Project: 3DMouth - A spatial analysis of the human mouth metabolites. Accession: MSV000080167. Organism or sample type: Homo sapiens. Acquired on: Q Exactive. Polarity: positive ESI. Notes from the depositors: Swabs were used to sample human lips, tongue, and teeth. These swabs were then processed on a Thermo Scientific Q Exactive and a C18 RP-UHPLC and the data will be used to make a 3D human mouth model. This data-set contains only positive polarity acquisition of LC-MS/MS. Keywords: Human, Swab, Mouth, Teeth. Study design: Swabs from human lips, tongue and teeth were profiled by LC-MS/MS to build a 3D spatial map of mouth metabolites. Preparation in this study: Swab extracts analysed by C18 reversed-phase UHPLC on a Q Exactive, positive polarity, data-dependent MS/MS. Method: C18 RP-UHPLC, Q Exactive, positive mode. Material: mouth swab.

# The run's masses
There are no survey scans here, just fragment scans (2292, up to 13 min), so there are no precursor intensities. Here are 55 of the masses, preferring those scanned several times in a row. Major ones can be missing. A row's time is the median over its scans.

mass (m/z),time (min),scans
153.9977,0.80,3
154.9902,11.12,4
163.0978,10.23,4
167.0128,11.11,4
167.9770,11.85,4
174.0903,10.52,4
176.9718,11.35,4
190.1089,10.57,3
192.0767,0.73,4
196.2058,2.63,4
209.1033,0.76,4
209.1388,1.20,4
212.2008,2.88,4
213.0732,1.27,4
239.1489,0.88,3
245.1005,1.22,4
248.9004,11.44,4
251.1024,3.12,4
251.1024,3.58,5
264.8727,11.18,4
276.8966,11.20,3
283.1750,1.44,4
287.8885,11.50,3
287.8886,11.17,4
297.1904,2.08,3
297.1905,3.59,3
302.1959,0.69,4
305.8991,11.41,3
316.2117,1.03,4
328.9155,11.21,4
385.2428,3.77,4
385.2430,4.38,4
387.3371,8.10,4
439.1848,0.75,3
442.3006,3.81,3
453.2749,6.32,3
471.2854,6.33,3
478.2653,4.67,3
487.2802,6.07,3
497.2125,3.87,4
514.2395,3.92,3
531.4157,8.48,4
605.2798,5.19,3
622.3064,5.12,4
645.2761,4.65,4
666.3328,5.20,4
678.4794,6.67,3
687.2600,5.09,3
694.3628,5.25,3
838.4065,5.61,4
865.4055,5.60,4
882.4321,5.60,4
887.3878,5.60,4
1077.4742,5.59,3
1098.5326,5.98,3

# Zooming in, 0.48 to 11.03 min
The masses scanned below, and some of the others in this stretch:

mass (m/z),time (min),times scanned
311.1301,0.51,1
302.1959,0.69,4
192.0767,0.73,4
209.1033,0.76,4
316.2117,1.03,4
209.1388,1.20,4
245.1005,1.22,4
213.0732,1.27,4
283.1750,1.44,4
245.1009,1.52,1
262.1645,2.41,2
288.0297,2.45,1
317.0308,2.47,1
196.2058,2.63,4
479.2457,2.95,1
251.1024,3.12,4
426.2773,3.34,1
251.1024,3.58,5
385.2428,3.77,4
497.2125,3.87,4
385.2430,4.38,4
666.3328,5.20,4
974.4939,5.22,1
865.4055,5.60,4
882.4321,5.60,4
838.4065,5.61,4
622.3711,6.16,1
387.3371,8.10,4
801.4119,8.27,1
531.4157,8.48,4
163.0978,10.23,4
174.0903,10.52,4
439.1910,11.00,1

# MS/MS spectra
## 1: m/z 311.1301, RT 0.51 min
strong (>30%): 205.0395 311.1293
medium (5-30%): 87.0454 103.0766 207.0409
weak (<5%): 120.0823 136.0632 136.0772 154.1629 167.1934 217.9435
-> Small ions: 120.0823 C8H10N+, 87.0454 C4H7O2+. No confident formula. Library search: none.

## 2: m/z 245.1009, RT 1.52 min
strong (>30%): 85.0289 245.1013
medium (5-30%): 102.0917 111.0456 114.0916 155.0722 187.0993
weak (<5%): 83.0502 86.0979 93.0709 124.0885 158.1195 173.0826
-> Best ion formula, uncertain: C10H14N4NaO2+. A better scan would help confirm this. Estimated probability 0.80.
Peaks:
85.0289 = C4H5O2+ (loss of C6H9N4Na)
93.0709 = C7H9+ (loss of C3H5N4NaO2)
102.0917 = C5H12NO+ (loss of C5H2N3NaO)
111.0456 = C6H7O2+ (loss of C4H7N4Na)
114.0916 = C6H12NO+ (loss of C4H2N3NaO)
124.0885 = C6H10N3+ (loss of C4H4NNaO2)
173.0826 = C9H9N4+
187.0993 = C10H11N4+
245.1013 = C10H14N4NaO2+ (precursor)

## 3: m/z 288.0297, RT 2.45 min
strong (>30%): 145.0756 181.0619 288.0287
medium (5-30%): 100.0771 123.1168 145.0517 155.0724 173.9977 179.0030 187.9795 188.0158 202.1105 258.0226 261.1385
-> Formula candidates: C11H12Cl2N3O2+ 0.46. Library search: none.

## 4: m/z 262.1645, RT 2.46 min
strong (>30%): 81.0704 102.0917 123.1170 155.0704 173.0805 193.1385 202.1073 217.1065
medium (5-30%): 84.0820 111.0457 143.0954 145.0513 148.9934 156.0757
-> Best ion formula, uncertain: C12H24NO5+. A better scan would help confirm this. Estimated probability 0.85.
Peaks:
81.0704 = C6H9+ (loss of C6H15NO5)
111.0457 = C6H7O2+
123.1170 = C9H15+ (loss of C3H9NO5)
145.0513 = C6H9O4+ (loss of C6H15NO)
173.0805 = C8H13O4+ (loss of C4H11NO)
202.1073 = C9H16NO4+ (loss of C3H8O)
217.1065 = C10H17O5+ (loss of C2H7N)

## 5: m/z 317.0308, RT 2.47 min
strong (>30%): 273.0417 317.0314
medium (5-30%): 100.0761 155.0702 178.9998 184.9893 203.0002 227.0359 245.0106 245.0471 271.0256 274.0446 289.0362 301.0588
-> Losses from the precursor: CO to 289.0362, CO2 to 273.0417, C5H8O4 to 184.9893. No confident formula. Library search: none.

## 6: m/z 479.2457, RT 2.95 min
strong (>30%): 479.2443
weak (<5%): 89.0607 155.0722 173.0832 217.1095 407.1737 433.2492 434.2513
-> Likely formula C20H40O11 ([M+Na]+, ion C20H40NaO11+). Another ion of the same compound would help confirm this. Estimated probability 0.86.
Peaks:
89.0607 = C4H9O2+
173.0832 = C8H13O4+
217.1095 = C10H17O5+
479.2443 = C20H40NaO11+ (precursor)

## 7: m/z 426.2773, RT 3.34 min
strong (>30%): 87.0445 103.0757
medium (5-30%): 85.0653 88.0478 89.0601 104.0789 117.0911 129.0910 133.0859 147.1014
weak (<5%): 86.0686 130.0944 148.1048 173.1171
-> Likely formula C20H40O9 ([M+H]+, ion C20H41O9+). Estimated probability 0.87. Likely class: Organooxygen compounds. The selected precursor is its M+1 isotope peak.

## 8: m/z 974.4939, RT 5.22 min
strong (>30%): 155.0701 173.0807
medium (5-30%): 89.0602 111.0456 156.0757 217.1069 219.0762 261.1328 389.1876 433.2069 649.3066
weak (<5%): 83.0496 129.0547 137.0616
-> Small ions: 111.0456 C6H7O2+, 89.0602 C4H9O2+. No confident formula. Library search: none.

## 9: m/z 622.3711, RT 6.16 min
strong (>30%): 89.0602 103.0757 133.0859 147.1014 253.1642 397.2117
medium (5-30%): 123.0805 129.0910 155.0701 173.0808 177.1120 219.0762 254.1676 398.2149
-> Small ions: 89.0602 C4H9O2+. Formula candidates: C30H57NO10P+ 0.11. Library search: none.

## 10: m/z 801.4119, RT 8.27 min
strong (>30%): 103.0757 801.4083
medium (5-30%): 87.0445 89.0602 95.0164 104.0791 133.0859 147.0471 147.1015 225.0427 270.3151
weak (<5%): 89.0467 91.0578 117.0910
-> Small ions: 89.0602 C4H9O2+, 87.0445 C4H7O2+. No confident formula. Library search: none.

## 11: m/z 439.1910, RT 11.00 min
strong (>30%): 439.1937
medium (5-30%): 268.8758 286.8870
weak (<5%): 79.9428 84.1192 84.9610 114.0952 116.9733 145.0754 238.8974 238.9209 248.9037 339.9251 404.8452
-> Best ion formula, uncertain: C20H32NaO9+. Another ion of the same compound would help confirm this.

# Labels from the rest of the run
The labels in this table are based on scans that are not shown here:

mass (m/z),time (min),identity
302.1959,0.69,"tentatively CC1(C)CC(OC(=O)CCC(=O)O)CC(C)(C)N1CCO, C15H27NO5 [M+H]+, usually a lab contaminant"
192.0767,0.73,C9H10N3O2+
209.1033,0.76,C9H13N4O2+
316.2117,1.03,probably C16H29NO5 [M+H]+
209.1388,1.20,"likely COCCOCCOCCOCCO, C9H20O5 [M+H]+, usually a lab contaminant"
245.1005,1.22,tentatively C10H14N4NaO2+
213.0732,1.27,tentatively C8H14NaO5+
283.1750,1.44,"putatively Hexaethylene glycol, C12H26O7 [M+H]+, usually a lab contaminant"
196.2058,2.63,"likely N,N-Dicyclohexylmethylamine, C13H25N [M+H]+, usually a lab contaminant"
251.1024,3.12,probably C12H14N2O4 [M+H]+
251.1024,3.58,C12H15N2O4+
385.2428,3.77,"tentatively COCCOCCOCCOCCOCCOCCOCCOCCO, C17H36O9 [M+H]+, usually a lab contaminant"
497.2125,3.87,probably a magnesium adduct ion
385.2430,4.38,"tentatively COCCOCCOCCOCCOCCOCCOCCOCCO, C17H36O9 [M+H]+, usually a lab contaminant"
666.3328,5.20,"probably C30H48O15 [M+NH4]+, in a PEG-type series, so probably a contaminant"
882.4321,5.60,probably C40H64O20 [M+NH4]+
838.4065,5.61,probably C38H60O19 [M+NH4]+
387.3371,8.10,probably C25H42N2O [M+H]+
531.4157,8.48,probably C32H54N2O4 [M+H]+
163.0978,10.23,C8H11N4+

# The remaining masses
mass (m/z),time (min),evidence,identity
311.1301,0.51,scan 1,unknown
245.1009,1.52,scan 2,tentatively C10H14N4NaO2+
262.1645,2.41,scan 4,"tentatively C12H24NO5+, in a PEG-type series, so probably a contaminant"
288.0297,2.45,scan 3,unknown
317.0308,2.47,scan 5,unknown
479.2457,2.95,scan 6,probably C20H40O11 [M+Na]+
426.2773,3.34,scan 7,perhaps an isotope peak of C20H41O9+
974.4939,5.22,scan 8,unknown
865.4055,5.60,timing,probably [M+H]+ of the molecule that gives 882.4321 (C40H64O20)
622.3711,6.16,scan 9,unknown
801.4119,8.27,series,"probably an ethoxylated polymer, one of a series with steps of C2H4O"
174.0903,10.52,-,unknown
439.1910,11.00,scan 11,tentatively C20H32NaO9+

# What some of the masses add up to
- At 5.60 min, 2 masses probably come from one molecule, C40H64O20: 882.4321 [M+NH4]+ and 865.4055 [M+H]+.